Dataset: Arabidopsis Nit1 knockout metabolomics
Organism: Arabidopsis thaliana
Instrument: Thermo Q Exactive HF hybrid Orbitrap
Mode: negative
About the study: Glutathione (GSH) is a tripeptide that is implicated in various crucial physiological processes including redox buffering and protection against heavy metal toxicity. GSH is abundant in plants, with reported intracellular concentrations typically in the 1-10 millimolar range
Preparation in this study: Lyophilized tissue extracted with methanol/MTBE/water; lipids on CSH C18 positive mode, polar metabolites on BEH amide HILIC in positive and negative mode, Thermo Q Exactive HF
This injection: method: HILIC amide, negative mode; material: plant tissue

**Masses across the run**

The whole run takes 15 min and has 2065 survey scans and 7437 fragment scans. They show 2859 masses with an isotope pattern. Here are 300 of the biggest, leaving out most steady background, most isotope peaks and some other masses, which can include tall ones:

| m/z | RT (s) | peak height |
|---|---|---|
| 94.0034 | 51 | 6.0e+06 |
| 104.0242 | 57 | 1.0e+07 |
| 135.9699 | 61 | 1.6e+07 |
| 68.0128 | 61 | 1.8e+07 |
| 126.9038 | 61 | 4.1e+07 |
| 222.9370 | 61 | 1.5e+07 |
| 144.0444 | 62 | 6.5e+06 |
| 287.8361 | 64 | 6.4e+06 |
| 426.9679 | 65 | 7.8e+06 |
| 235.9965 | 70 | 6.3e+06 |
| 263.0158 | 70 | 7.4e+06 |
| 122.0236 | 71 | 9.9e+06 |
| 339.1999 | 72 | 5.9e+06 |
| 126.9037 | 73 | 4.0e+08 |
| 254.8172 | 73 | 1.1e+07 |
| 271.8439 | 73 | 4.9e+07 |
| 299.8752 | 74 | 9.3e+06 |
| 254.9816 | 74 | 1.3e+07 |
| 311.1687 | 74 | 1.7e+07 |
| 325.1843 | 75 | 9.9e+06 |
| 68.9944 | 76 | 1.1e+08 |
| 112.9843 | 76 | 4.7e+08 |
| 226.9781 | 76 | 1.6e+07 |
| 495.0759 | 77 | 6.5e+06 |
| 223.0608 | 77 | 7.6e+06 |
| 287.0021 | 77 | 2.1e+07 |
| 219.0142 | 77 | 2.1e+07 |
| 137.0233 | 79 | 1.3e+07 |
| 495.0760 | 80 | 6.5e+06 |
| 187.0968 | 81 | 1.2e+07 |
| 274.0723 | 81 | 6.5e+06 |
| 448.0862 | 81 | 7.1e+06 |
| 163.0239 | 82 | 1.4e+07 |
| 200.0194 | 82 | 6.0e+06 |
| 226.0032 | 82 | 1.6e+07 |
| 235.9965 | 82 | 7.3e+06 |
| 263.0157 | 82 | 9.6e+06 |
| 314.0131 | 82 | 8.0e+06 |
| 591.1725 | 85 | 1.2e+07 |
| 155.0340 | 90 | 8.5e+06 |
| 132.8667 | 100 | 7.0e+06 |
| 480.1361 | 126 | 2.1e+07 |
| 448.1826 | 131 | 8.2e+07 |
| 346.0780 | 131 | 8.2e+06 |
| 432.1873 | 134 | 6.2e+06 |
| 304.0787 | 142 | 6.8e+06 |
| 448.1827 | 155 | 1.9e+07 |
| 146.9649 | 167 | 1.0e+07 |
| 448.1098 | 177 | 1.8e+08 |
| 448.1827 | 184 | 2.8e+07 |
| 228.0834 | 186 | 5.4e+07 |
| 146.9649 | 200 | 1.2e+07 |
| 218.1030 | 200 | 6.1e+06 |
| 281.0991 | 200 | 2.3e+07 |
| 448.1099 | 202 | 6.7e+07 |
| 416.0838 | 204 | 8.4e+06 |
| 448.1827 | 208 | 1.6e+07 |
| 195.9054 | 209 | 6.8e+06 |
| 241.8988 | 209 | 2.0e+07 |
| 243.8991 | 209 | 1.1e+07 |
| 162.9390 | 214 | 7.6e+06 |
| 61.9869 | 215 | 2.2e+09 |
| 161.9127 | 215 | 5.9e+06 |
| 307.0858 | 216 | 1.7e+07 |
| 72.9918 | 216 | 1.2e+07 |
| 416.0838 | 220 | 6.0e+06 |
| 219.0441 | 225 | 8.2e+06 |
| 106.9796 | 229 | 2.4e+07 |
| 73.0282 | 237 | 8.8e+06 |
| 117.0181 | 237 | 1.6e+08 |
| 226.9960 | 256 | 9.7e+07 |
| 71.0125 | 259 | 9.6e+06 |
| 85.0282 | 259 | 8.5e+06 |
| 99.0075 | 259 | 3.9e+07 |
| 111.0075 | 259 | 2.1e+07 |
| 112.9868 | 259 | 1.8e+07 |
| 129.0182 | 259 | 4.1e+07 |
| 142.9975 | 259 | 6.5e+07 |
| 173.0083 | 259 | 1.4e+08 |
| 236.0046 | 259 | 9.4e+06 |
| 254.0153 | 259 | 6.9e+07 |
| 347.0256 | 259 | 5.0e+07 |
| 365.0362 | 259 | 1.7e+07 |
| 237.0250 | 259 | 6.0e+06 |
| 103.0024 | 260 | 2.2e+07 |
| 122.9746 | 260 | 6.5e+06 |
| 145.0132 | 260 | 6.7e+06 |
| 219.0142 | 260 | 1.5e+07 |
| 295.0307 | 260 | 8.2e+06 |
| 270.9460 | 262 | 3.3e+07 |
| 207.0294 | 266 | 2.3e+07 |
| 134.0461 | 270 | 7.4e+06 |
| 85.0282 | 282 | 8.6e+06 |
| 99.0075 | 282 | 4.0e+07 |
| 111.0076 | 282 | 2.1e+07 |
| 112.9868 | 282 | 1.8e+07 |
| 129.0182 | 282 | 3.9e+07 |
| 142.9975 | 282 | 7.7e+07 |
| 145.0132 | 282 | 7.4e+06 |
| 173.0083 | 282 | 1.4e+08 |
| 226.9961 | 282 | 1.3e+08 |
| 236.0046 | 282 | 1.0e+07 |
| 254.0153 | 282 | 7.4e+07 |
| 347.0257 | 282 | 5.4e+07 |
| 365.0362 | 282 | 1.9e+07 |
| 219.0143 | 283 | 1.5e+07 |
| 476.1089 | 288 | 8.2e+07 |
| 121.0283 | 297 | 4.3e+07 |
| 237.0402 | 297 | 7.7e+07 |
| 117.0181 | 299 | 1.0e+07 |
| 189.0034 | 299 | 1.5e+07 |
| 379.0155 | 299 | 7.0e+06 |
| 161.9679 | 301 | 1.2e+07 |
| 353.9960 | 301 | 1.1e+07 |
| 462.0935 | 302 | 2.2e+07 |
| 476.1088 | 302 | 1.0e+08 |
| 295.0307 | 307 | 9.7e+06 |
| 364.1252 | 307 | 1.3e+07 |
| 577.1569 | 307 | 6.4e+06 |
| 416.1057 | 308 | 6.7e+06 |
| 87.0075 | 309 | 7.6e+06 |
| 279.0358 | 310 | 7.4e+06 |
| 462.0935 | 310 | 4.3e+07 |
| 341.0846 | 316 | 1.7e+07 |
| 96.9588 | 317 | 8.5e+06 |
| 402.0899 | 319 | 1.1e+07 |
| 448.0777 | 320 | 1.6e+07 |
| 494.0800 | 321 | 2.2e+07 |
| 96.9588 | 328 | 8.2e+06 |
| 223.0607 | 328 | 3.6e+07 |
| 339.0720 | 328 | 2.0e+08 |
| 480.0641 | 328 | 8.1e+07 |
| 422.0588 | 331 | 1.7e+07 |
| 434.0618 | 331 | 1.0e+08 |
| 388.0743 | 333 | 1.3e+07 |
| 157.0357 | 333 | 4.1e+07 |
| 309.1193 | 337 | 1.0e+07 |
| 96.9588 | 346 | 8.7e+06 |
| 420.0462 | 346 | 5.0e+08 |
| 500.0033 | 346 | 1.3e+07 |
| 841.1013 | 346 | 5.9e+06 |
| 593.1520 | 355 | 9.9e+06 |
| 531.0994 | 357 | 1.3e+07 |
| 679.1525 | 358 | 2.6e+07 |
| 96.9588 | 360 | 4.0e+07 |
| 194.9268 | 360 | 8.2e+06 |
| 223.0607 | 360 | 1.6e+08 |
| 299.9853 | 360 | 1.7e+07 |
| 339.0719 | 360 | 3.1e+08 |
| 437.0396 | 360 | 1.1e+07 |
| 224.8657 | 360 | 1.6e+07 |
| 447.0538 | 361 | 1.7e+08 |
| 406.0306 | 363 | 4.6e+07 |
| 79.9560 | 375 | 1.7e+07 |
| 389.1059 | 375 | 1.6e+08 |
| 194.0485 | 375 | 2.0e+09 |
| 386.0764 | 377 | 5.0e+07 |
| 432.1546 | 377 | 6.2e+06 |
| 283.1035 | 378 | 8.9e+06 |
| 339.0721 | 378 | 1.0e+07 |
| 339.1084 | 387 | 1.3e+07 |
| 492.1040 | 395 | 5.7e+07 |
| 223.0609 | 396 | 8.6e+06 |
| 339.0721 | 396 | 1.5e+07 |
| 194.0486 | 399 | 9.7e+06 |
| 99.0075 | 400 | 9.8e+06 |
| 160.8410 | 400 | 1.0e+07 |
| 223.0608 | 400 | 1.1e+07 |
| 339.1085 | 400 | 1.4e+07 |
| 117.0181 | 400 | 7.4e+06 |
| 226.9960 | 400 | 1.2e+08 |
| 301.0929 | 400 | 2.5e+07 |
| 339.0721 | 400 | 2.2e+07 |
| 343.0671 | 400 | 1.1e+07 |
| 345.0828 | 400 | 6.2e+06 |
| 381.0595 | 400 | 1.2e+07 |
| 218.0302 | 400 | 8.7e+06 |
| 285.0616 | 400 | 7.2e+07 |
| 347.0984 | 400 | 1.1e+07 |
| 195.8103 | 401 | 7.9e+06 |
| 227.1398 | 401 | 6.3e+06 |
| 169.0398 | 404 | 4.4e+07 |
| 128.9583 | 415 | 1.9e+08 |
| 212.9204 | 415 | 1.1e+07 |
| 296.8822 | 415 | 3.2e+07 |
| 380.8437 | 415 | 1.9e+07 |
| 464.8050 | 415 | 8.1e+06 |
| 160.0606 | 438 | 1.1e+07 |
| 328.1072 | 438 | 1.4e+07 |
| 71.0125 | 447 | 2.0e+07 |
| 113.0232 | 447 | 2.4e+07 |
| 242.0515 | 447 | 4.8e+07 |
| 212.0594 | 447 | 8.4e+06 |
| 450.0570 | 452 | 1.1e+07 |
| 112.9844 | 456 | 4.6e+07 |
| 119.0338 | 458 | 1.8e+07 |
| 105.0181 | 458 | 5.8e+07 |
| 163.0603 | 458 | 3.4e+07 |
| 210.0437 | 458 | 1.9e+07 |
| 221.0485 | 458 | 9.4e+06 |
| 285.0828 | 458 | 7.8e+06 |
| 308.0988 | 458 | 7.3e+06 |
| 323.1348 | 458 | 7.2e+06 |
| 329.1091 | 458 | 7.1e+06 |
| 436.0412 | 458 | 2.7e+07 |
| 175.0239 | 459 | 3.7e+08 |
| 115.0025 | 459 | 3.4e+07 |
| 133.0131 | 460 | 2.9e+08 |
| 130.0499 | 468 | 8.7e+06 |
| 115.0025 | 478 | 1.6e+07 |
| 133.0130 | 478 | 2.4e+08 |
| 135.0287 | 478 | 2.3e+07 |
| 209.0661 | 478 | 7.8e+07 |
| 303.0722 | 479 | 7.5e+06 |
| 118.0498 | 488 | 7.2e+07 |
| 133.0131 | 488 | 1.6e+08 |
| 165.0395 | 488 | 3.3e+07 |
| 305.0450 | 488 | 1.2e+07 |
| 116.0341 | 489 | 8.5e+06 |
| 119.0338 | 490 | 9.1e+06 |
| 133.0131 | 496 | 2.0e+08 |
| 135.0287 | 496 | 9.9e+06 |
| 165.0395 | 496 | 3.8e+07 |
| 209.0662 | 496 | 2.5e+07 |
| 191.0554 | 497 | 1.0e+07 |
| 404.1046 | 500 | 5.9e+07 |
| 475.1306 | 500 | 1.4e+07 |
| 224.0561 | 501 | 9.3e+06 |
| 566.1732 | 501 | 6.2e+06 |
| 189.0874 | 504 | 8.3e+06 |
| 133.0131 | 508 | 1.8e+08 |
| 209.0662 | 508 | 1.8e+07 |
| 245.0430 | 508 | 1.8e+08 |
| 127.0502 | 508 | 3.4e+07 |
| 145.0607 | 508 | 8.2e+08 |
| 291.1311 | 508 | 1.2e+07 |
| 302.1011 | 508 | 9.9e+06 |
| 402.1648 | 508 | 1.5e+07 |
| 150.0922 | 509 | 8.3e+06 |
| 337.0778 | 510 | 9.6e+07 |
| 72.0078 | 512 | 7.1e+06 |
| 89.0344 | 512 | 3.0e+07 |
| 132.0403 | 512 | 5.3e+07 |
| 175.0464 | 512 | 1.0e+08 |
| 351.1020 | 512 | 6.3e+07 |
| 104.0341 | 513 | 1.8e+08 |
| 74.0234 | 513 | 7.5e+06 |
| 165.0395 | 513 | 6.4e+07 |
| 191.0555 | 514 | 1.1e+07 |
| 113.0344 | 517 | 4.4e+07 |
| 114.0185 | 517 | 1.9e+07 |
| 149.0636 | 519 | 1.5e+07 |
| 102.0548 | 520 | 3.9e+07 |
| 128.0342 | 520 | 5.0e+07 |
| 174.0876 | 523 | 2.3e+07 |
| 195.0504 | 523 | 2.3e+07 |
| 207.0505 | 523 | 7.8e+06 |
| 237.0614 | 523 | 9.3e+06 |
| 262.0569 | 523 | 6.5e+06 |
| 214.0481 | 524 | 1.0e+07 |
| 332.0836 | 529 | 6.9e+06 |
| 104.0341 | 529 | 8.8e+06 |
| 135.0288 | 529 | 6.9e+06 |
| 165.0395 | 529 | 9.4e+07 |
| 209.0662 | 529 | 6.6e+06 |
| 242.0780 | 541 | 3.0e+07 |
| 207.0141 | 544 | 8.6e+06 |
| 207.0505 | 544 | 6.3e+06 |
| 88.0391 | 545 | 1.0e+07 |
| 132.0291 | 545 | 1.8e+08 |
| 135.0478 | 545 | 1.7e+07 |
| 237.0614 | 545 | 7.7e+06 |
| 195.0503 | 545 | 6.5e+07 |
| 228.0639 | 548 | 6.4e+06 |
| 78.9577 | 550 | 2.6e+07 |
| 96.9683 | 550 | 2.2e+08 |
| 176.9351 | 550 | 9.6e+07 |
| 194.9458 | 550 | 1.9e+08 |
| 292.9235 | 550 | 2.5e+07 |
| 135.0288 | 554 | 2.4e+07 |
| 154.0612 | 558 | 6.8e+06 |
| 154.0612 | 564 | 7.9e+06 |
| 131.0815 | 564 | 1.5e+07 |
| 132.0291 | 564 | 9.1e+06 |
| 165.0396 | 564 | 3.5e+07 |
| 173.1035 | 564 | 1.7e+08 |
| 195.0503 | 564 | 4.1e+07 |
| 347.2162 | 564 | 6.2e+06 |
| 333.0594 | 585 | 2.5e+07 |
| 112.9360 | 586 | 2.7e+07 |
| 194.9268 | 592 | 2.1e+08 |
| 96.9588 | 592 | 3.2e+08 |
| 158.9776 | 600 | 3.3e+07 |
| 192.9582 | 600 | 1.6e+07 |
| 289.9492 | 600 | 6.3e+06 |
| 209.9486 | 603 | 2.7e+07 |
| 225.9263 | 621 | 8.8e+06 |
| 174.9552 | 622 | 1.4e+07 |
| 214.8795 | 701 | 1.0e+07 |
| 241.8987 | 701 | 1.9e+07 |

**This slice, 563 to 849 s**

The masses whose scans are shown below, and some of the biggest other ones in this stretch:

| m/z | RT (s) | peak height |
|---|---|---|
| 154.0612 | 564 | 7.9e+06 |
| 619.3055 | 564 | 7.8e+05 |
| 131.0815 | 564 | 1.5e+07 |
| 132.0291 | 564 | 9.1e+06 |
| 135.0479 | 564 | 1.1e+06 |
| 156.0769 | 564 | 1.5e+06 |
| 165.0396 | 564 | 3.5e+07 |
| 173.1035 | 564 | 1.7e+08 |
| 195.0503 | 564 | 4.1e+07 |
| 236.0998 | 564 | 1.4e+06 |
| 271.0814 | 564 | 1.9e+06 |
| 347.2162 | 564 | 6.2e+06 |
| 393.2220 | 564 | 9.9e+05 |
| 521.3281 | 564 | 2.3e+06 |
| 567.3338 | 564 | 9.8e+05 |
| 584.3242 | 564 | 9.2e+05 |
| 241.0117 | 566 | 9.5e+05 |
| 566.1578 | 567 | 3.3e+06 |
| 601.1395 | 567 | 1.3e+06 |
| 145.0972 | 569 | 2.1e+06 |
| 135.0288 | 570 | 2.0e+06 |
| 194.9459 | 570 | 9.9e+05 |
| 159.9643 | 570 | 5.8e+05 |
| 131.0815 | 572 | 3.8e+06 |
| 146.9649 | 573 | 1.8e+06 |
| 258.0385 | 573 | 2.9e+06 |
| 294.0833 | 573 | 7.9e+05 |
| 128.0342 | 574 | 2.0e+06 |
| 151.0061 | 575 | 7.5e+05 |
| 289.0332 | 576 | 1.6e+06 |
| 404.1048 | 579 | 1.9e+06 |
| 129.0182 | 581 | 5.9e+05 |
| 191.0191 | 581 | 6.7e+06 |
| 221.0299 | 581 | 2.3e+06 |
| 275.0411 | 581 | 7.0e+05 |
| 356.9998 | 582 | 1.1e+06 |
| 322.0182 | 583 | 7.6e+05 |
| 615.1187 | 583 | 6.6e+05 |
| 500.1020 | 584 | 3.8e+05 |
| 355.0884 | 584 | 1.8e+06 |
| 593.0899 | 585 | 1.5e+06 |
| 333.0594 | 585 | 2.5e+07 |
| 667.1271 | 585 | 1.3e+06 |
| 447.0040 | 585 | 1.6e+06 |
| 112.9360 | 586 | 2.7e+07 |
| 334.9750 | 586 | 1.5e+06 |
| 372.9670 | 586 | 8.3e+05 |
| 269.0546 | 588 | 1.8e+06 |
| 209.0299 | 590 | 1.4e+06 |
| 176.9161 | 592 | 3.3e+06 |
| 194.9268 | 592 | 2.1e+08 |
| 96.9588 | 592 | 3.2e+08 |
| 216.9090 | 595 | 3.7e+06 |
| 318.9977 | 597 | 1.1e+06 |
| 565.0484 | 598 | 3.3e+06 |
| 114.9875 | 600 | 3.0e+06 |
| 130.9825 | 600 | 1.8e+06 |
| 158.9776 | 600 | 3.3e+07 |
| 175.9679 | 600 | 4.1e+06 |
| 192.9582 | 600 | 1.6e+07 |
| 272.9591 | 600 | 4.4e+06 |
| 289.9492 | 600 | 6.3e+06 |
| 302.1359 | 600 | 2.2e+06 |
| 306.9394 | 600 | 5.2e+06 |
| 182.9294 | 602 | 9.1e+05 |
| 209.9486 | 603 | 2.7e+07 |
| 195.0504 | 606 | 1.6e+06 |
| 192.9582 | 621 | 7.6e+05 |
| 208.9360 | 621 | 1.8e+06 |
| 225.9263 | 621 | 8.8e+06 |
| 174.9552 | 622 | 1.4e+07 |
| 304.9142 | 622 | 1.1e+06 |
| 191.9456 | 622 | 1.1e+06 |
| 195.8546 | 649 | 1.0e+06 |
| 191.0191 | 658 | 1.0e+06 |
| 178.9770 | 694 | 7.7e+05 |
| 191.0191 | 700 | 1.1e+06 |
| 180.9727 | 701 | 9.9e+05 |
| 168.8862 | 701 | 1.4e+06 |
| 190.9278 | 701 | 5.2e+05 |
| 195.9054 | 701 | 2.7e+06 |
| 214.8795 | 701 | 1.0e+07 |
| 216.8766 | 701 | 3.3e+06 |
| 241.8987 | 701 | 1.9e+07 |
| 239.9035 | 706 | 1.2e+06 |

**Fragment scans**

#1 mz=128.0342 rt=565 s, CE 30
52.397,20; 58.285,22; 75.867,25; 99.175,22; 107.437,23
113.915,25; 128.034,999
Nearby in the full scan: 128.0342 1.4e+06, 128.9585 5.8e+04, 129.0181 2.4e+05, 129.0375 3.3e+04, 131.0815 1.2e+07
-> Ion formula probably C5H6NO3-. A better scan would help confirm this.

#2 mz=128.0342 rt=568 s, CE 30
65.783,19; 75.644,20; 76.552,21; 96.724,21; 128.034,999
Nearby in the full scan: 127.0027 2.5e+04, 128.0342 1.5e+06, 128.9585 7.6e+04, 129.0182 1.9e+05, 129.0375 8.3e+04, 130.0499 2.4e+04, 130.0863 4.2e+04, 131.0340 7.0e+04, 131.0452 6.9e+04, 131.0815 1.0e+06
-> Ion formula probably C5H6NO3-. A better scan would help confirm this.

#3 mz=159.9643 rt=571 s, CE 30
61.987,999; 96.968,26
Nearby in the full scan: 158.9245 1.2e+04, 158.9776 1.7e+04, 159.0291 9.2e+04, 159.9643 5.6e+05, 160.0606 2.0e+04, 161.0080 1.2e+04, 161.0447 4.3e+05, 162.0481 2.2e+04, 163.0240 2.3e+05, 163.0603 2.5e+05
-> Probably not a sample metabolite as such: salt cluster ion, H3NO7P-. Estimated probability 0.97.

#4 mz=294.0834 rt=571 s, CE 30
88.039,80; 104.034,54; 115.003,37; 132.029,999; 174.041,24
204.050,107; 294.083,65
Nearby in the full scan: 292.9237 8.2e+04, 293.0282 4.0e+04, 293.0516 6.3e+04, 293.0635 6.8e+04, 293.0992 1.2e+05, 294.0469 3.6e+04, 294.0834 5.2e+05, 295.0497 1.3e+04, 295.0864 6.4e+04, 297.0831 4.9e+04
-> [M-H]- of C10H17NO9; best candidate, uncertain: O=C(O)CC(NCC(=O)C(O)C(O)C(O)CO)C(=O)O. Estimated probability 0.52. Class: Carboxylic acids and derivatives.
Structure candidates for C10H17NO9 [M-H]-, most likely first:
- O=C(O)CC(NCC(=O)C(O)C(O)C(O)CO)C(=O)O: 52%
- O=C(O)CC(NCC1(O)OC(CO)C(O)C1O)C(=O)O: 4%
- none of these: 44%
Peaks:
- m/z 88.039 C3H6NO2-
- m/z 104.034 C3H6NO3-
- m/z 132.029 C4H6NO4-
- m/z 204.050 C7H10NO6- (loss of C3H6O3)
- m/z 294.083 precursor

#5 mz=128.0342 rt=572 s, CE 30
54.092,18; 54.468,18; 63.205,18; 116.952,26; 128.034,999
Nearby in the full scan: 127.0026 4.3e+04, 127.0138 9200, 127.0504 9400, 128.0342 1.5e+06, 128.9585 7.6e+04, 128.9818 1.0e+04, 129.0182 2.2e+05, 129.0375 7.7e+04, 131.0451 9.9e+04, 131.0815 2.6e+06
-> Ion formula probably C5H6NO3-. A better scan would help confirm this.

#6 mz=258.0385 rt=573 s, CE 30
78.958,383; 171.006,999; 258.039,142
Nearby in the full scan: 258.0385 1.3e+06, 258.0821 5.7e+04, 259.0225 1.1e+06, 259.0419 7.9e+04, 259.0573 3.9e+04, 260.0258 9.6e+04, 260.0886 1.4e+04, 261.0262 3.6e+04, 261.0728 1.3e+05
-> [M-H]- of C6H14NO8P; best candidate, uncertain: glycero-3-phosphoserine, NC(COP(=O)(O)OCC(O)CO)C(=O)O. Estimated probability 0.64. Class: Glycerophospholipids.
Structure candidates for C6H14NO8P [M-H]-, most likely first:
- glycero-3-phosphoserine, NC(COP(=O)(O)OCC(O)CO)C(=O)O: 64%
- NC(COP(=O)(O)OC(CO)CO)C(=O)O: 5%
- none of these: 31%
Peaks:
- m/z 78.958 O3P-
- m/z 171.006 C3H8O6P- (loss of C3H5NO2)
- m/z 258.039 precursor

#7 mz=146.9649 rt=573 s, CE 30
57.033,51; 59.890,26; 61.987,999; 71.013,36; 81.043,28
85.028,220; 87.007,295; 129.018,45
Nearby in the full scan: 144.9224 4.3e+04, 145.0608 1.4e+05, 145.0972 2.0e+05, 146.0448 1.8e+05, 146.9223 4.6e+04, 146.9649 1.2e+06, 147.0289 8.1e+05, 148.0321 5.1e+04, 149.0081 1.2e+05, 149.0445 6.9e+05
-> No confident match or formula.

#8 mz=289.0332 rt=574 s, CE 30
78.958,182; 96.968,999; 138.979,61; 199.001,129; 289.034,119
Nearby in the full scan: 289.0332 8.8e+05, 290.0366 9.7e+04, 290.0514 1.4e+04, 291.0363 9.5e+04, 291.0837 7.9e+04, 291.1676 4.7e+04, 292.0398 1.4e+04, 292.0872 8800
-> Ion C7H14O10P-, likely [M-H]- of C7H15O10P; structure open. Estimated probability 0.98.
Structure candidates for C7H15O10P [M-H]-, most likely first:
- O=CC(O)C(O)C(O)C(O)C(O)COP(=O)(O)O: 11%
- O=P(O)(O)OCC1OC(O)(CO)C(O)C(O)C1O: 6%
- none of these: 83%
Peaks:
- m/z 78.958 O3P-
- m/z 96.968 H2O4P-
- m/z 138.979 C2H4O5P-
- m/z 199.001 C4H8O7P- (loss of C3H6O3)
- m/z 289.034 precursor

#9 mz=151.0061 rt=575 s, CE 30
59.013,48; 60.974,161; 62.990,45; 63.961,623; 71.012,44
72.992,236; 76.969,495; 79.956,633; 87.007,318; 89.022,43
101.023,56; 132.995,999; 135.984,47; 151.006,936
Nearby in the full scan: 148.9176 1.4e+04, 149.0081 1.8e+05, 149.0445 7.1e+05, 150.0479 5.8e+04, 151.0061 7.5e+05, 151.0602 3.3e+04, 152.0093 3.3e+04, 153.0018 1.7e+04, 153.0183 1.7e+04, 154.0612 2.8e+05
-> Ion formula probably C4H7O4S-. Estimated probability 0.86.
Peaks:
- m/z 59.013 C2H3O2- (loss of C2H4O2S)
- m/z 60.974 CHOS- (loss of C3H6O3)
- m/z 62.990 CH3OS- (loss of C3H4O3)
- m/z 71.012 C3H3O2- (loss of CH4O2S)
- m/z 72.992 C2HO3- (loss of C2H6OS)
- m/z 76.969 CHO2S- (loss of C3H6O2)
- m/z 87.007 C3H3O3- (loss of CH4OS)
- m/z 89.022 C3H5O3- (loss of CH2OS)
- m/z 101.023 C4H5O3- (loss of H2OS)
- m/z 132.995 C4H5O3S- (loss of H2O)
- m/z 151.006 precursor

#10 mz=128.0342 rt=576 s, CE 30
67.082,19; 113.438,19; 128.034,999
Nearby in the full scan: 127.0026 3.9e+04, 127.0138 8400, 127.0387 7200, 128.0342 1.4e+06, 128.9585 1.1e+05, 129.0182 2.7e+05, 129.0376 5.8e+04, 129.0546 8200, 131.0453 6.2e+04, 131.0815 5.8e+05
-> Ion formula probably C5H6NO3-. A better scan would help confirm this.

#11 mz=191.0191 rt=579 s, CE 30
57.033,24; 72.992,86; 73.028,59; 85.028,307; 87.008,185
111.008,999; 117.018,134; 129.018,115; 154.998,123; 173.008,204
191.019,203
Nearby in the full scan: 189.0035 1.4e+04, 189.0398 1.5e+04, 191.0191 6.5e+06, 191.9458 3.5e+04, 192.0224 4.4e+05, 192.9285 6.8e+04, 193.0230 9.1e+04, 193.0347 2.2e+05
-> [M-H]- of C6H8O7; probably Citric acid, O=C(O)CC(O)(CC(=O)O)C(=O)O or a near isomer. Estimated probability 0.81. Class: Carboxylic acids and derivatives.
Structure candidates for C6H8O7 [M-H]-, most likely first:
- Citric acid, O=C(O)CC(O)(CC(=O)O)C(=O)O: 46%
- none of these: 54%
Peaks:
- m/z 72.992 C2HO3-
- m/z 73.028 C3H5O2-
- m/z 85.028 C4H5O2-
- m/z 87.008 C3H3O3-
- m/z 111.008 C5H3O3- (loss of CH4O4)
- m/z 117.018 C4H5O4- (loss of C2H2O3)
- m/z 129.018 C5H5O4- (loss of CH2O3)
- m/z 173.008 C6H5O6- (loss of H2O)
- m/z 191.019 precursor

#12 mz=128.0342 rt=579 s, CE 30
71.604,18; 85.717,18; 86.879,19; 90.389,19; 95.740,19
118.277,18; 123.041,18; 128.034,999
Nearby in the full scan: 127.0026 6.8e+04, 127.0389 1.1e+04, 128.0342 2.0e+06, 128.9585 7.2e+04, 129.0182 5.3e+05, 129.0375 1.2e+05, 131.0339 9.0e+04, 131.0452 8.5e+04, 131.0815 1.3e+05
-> Ion formula probably C5H6NO3-. A better scan would help confirm this.

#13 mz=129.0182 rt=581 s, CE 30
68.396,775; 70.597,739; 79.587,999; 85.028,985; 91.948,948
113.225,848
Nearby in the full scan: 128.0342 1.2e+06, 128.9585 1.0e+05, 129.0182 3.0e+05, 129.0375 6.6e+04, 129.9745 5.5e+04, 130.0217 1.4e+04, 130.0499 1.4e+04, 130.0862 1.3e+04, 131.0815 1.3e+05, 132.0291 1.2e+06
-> Ion formula probably C5H5O4-. A better scan would help confirm this. Much of the strong signal is not assigned to this ion.

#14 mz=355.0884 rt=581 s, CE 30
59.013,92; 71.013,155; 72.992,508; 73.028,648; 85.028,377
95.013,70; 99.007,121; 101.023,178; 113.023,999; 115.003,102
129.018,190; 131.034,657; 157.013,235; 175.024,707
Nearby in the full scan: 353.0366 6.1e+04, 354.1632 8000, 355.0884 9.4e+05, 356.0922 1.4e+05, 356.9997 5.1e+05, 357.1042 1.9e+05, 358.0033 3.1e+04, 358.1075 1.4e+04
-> Ion C12H19O12-, likely [M-H]- of C12H20O12; structure open. Estimated probability 0.99.
Peaks:
- m/z 59.013 C2H3O2-
- m/z 71.013 C3H3O2-
- m/z 72.992 C2HO3-
- m/z 73.028 C3H5O2-
- m/z 85.028 C4H5O2-
- m/z 95.013 C5H3O2-
- m/z 99.007 C4H3O3-
- m/z 101.023 C4H5O3-
- m/z 113.023 C5H5O3-
- m/z 115.003 C4H3O4-
- m/z 129.018 C5H5O4-
- m/z 131.034 C5H7O4-
- m/z 157.013 C6H5O5-
- m/z 175.024 C6H7O6-

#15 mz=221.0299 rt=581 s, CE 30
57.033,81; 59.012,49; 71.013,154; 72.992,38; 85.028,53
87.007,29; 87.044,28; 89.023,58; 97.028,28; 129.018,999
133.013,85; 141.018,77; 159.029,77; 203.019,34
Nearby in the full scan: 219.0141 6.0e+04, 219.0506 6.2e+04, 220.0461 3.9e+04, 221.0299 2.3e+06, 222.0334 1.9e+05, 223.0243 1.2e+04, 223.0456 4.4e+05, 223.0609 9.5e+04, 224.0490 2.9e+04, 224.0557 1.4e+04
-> The ion is C7H9O8-. Estimated probability 1.00.
Peaks:
- m/z 57.033 C3H5O-
- m/z 59.012 C2H3O2-
- m/z 71.013 C3H3O2-
- m/z 85.028 C4H5O2-
- m/z 89.023 C3H5O3-
- m/z 129.018 C5H5O4- (loss of C2H4O4)
- m/z 133.013 C4H5O5- (loss of C3H4O3)
- m/z 141.018 C6H5O4- (loss of CH4O4)
- m/z 159.029 C6H7O5- (loss of CH2O3)

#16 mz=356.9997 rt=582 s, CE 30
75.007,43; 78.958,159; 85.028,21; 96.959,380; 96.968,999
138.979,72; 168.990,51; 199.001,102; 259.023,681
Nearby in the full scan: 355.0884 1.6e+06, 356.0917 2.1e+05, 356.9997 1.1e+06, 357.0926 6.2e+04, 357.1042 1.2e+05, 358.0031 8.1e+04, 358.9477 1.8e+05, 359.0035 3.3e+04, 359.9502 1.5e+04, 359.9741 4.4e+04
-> The ion is C6H15O13P2-.

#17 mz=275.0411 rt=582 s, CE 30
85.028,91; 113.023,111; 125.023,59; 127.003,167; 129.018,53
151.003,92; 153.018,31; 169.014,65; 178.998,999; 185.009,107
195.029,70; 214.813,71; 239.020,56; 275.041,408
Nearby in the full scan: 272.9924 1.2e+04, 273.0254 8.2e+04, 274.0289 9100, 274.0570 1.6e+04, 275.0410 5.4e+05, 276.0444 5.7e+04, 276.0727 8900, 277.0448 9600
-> Ion formula probably C10H11O9-. Estimated probability 0.66.
Peaks:
- m/z 85.028 C4H5O2-
- m/z 113.023 C5H5O3-
- m/z 125.023 C6H5O3-
- m/z 127.003 C5H3O4-
- m/z 129.018 C5H5O4-
- m/z 169.014 C7H5O5-
- m/z 195.029 C9H7O5- (loss of CH4O4)
- m/z 275.041 precursor

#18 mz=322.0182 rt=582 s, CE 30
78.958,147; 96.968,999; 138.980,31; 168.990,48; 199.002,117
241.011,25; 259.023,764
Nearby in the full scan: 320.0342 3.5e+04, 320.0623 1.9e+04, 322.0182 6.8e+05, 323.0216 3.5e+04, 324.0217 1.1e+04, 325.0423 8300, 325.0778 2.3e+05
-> Not annotated.

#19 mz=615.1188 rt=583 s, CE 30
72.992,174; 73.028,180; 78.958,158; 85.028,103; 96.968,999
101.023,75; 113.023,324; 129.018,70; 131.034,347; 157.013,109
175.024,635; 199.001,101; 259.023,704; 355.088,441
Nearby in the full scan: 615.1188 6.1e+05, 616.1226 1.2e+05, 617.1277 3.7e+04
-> Fragments with one fitting formula: 113.023 C5H5O3-, 101.023 C4H5O3-, 73.028 C3H5O2-, 72.992 C2HO3-. Commonly read as 113.023 (hexuronic acid or hexose fragment), though other structures fit. Candidate ion formulas, none certain: C19H28N4O17P-, score 0.22.

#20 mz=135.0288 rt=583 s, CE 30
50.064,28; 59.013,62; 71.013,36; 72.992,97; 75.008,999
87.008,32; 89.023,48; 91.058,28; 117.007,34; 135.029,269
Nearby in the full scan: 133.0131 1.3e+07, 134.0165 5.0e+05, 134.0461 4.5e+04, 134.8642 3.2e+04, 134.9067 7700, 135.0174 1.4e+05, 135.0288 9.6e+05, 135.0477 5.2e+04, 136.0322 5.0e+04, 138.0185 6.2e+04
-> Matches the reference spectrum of Threonic acid. Formula C4H8O5, ion [M-H]-, structure O=C(O)C(O)C(O)CO.
Peaks:
- m/z 59.013 C2H3O2- acetate or sugar cross-ring ion
- m/z 71.013 C3H3O2- (loss of CH2O2 + H2O)
- m/z 72.992 C2HO3- (loss of C2H6O2)
- m/z 75.008 C2H3O3- (loss of C2H4O2)
- m/z 87.008 C3H3O3- (loss of CH4O2)
- m/z 89.023 C3H5O3- (loss of CH2O2)
- m/z 135.029 precursor

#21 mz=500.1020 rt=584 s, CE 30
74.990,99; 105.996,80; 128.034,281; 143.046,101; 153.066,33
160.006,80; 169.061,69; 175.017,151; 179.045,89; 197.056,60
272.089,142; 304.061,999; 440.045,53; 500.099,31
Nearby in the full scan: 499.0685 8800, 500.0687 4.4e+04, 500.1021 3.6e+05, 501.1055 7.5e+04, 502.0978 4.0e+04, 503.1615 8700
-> Ion C16H26N3O11S2-, likely [M-H]- of C16H27N3O11S2; structure open. Estimated probability 0.91.
Structure candidates for C16H27N3O11S2 [M-H]-, most likely first:
- NC(CCC(=O)NC(CSSC1OC(CO)C(O)C(O)C1O)C(=O)NCC(=O)O)C(=O)O (in silico): 23%
- none of these: 77%
Peaks:
- m/z 74.990 C2H3OS-
- m/z 105.996 C2H4NO2S-
- m/z 128.034 C5H6NO3-
- m/z 143.046 C5H7N2O3-
- m/z 160.006 C5H6NO3S-
- m/z 169.061 C7H9N2O3-
- m/z 179.045 C8H7N2O3-
- m/z 197.056 C8H9N2O4-
- m/z 500.099 precursor

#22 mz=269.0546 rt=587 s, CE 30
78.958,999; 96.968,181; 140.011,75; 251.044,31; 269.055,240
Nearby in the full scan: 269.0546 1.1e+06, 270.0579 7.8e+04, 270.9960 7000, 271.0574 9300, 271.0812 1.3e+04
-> Ion C7H14N2O7P-, likely [M-H]- of C7H15N2O7P; structure open. Estimated probability 0.99. Class: Carboxylic acids and derivatives.
Structure candidates for C7H15N2O7P [M-H]-, most likely first:
- NC(CCC(=O)NCCOP(=O)(O)O)C(=O)O (in silico): 18%
- none of these: 82%
Peaks:
- m/z 78.958 O3P-
- m/z 96.968 H2O4P-
- m/z 140.011 C2H7NO4P-
- m/z 269.055 precursor

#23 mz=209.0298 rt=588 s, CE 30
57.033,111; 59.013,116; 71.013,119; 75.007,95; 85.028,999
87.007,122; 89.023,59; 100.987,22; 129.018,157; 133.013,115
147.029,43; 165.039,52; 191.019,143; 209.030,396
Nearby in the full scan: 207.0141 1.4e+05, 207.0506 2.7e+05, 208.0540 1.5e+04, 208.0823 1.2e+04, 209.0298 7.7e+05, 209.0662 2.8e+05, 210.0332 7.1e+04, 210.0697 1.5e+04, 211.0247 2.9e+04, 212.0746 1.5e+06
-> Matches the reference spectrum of Mucic acid. Formula C6H10O8, ion [M-H]-, structure O=C(O)C(O)C(O)C(O)C(O)C(=O)O.
Peaks:
- m/z 57.033 C3H5O-
- m/z 59.013 C2H3O2- acetate or sugar cross-ring ion
- m/z 71.013 C3H3O2-
- m/z 75.007 C2H3O3-
- m/z 85.028 C4H5O2-
- m/z 87.007 C3H3O3-
- m/z 89.023 C3H5O3-
- m/z 129.018 C5H5O4- (loss of CH4O4)
- m/z 133.013 C4H5O5- (loss of C2H4O3)
- m/z 147.029 C5H7O5- (loss of CH2O3)
- m/z 191.019 C6H7O7- (loss of H2O)
- m/z 209.030 precursor

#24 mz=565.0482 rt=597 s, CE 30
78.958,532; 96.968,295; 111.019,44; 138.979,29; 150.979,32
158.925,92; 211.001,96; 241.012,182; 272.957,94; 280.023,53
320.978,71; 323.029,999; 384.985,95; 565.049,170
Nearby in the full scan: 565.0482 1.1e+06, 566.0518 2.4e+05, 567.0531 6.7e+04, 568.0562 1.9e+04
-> Neutral formula C15H24N2O17P2 ([M-H]-); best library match Uridine diphosphate glucose, SMILES O=c1nc(O)ccn1C1OC(COP(=O)(O)OP(=O)(O)OC2OC(CO)C(O)C(O)C2O)C(O)C1O. Isomers are not excluded.
Peaks:
- m/z 78.958 O3P-
- m/z 96.968 H2O4P-
- m/z 111.019 C4H3N2O2-
- m/z 138.979 C2H4O5P-
- m/z 150.979 C3H4O5P-
- m/z 565.049 precursor

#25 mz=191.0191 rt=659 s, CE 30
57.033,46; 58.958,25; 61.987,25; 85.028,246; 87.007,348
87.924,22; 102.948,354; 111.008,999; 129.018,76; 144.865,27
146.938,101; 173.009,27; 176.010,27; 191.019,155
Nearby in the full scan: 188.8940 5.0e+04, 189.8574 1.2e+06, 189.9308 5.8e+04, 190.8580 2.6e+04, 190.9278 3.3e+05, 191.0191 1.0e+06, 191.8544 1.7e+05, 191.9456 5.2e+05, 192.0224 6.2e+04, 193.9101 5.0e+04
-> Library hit: Citric acid; C6H8O7; [M-H]-; OC(=O)CC(O)(CC(=O)O)C(=O)O. Compound class: Organic acids and derivatives / Carboxylic acids and derivatives.
Peaks:
- m/z 57.033 C3H5O-
- m/z 85.028 C4H5O2-
- m/z 87.007 C3H3O3-
- m/z 111.008 C5H3O3- (loss of CH4O4)
- m/z 129.018 C5H5O4- (loss of CH2O3)
- m/z 191.019 precursor

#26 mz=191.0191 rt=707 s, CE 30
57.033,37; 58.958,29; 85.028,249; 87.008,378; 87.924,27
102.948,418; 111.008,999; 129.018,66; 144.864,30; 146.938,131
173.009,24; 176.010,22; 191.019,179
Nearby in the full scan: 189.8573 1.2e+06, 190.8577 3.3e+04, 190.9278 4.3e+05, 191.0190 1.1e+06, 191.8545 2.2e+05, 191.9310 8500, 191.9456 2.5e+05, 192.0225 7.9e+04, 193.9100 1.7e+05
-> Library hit: Citric acid; C6H8O7; [M-H]-; O=C(O)CC(O)(CC(=O)O)C(=O)O. (Organic acids and derivatives / Carboxylic acids and derivatives).
Peaks:
- m/z 57.033 C3H5O-
- m/z 85.028 C4H5O2-
- m/z 87.008 C3H3O3-
- m/z 111.008 C5H3O3- (loss of CH4O4)
- m/z 129.018 C5H5O4- (loss of CH2O3)
- m/z 173.009 C6H5O6- (loss of H2O)
- m/z 191.019 precursor

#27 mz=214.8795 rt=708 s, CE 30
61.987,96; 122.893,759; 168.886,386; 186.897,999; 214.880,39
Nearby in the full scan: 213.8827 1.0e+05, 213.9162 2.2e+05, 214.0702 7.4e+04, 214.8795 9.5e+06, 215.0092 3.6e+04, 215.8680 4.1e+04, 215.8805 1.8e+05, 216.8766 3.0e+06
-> Reads as inorganic or metal-containing ion. Estimated probability 0.80.

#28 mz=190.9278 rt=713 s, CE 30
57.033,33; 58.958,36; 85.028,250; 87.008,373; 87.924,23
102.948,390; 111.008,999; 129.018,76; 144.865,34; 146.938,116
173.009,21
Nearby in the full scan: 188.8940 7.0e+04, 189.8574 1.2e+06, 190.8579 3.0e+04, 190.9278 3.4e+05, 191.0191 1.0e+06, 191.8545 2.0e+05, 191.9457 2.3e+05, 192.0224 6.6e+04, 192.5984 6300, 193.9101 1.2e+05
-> Reads as inorganic or metal-containing ion. Estimated probability 0.80. The spectrum may be mixed.

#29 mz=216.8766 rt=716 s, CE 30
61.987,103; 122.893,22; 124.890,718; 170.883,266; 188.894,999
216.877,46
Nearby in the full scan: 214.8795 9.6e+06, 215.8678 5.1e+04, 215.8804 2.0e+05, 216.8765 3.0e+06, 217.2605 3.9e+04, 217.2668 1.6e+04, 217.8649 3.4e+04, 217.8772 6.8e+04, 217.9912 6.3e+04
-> Reads as inorganic or metal-containing ion. Estimated probability 0.80.

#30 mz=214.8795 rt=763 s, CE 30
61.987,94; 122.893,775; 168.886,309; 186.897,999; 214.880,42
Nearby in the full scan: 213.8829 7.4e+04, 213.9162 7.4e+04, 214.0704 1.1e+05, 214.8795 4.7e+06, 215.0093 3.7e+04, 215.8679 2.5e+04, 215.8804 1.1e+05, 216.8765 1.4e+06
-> Reads as inorganic or metal-containing ion. Estimated probability 0.80.

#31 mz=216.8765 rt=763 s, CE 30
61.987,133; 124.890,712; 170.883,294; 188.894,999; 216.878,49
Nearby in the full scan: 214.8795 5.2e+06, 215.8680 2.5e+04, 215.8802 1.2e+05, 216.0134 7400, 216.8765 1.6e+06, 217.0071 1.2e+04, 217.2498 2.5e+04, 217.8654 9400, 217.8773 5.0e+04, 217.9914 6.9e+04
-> Reads as inorganic or metal-containing ion. Estimated probability 0.80.

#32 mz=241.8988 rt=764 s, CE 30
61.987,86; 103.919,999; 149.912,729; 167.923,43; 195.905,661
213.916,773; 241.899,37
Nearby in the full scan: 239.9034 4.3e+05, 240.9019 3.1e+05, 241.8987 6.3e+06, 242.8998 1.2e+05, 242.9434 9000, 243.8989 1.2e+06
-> Reads as inorganic or metal-containing ion. Estimated probability 0.80.

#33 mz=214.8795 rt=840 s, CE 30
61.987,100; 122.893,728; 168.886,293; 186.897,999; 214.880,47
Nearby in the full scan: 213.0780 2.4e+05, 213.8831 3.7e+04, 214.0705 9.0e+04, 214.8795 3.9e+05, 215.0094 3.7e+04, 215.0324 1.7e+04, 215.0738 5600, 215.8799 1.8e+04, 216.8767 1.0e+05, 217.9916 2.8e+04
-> Reads as inorganic or metal-containing ion. Estimated probability 0.80.

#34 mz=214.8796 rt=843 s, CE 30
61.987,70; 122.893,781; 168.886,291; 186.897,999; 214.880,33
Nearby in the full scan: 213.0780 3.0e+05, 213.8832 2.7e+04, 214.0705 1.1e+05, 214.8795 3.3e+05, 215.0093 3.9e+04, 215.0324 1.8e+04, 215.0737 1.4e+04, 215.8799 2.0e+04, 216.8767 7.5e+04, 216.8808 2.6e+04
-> Reads as inorganic or metal-containing ion. Estimated probability 0.80.

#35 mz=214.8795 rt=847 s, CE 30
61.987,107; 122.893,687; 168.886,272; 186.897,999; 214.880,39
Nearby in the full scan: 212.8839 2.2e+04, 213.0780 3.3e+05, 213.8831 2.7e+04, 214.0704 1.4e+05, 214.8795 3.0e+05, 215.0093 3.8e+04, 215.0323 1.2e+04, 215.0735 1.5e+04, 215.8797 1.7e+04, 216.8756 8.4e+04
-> Reads as inorganic or metal-containing ion. Estimated probability 0.80.

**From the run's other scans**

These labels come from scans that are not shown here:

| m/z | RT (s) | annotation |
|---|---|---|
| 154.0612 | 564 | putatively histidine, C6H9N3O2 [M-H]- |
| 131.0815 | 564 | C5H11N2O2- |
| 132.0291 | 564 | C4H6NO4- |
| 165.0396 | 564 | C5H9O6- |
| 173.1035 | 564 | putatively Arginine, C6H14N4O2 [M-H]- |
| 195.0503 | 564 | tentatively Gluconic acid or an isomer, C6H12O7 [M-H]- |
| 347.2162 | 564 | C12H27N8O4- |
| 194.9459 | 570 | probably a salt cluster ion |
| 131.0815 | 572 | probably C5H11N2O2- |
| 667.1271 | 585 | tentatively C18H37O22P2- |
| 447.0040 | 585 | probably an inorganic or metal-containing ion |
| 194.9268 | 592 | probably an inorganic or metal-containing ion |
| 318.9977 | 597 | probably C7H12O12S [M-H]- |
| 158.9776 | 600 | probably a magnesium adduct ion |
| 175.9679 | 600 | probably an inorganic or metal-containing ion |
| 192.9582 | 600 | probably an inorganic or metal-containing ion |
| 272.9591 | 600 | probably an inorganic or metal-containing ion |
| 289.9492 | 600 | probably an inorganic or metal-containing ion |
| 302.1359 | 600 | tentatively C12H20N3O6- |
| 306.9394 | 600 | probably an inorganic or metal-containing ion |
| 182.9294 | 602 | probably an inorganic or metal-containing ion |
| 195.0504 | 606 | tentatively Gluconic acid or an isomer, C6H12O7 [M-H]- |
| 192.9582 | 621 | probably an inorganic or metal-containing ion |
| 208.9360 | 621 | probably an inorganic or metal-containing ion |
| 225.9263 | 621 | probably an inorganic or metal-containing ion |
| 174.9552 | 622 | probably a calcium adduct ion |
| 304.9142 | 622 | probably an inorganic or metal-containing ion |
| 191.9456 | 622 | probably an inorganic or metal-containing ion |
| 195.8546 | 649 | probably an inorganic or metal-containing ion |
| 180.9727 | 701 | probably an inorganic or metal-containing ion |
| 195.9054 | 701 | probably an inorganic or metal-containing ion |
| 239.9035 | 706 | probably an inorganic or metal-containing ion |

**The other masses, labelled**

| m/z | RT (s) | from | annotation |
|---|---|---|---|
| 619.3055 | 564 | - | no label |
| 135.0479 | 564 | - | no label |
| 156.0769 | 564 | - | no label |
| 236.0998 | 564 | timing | probably [M+NO3]- of the molecule that gives 173.1035 (putatively Arginine) |
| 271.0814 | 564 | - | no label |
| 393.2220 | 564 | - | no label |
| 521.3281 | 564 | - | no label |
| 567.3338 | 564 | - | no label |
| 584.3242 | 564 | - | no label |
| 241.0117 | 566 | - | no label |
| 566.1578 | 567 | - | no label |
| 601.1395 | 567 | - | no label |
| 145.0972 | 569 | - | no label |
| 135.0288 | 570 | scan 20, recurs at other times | putatively Threonic acid, C4H8O5 [M-H]- (perhaps background, or a peak's tail) |
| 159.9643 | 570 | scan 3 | probably a salt cluster ion |
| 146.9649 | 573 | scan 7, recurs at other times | no label (perhaps background, or a peak's tail) |
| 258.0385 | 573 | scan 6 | tentatively glycero-3-phosphoserine, C6H14NO8P [M-H]- |
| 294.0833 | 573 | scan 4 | tentatively O=C(O)CC(NCC(=O)C(O)C(O)C(O)CO)C(=O)O, C10H17NO9 [M-H]- |
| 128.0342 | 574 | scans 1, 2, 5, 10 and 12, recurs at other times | tentatively C5H6NO3- (perhaps background, or a peak's tail) |
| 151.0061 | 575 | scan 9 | tentatively C4H7O4S- |
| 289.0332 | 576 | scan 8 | probably C7H15O10P [M-H]- |
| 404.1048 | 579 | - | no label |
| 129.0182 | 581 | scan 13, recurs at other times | tentatively C5H5O4- (the spectrum may be mixed) (perhaps background, or a peak's tail) |
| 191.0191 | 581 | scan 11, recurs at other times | likely Citric acid or an isomer, C6H8O7 [M-H]- (perhaps background, or a peak's tail) |
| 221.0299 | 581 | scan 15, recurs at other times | C7H9O8- (perhaps background, or a peak's tail) |
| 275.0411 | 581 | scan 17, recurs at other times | tentatively C10H11O9- (perhaps background, or a peak's tail) |
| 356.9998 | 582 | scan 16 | probably C6H15O13P2- |
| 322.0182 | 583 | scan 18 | no label |
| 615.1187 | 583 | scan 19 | no label |
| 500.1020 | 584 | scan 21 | probably C16H27N3O11S2 [M-H]- |
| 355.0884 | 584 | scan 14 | probably C12H20O12 [M-H]- |
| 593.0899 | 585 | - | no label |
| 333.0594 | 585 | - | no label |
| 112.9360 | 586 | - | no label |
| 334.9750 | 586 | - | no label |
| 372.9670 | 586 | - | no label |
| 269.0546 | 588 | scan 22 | probably C7H15N2O7P [M-H]- |
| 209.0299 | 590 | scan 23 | putatively Mucic acid, C6H10O8 [M-H]- |
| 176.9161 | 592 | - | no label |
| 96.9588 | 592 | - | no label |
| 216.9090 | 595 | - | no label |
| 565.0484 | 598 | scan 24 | putatively Uridine diphosphate glucose or an isomer, C15H24N2O17P2 [M-H]- |
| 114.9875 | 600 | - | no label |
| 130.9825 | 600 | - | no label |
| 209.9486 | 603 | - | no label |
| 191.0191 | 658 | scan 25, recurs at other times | putatively Citric acid, C6H8O7 [M-H]- (perhaps background, or a peak's tail) |
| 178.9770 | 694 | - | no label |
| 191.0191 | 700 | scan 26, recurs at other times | putatively Citric acid, C6H8O7 [M-H]- (perhaps background, or a peak's tail) |
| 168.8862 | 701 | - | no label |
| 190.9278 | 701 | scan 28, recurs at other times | probably an inorganic or metal-containing ion (perhaps background, or a peak's tail) |
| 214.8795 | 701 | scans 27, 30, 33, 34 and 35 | probably an inorganic or metal-containing ion |
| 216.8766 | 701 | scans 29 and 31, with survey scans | probably an isotope peak of 214.8795 |
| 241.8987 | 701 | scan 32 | probably an inorganic or metal-containing ion |

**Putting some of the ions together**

- At 564 s, 2 masses probably come from one molecule, putatively Arginine (C6H14N4O2): 173.1035 [M-H]- and 236.0998 [M+NO3]-.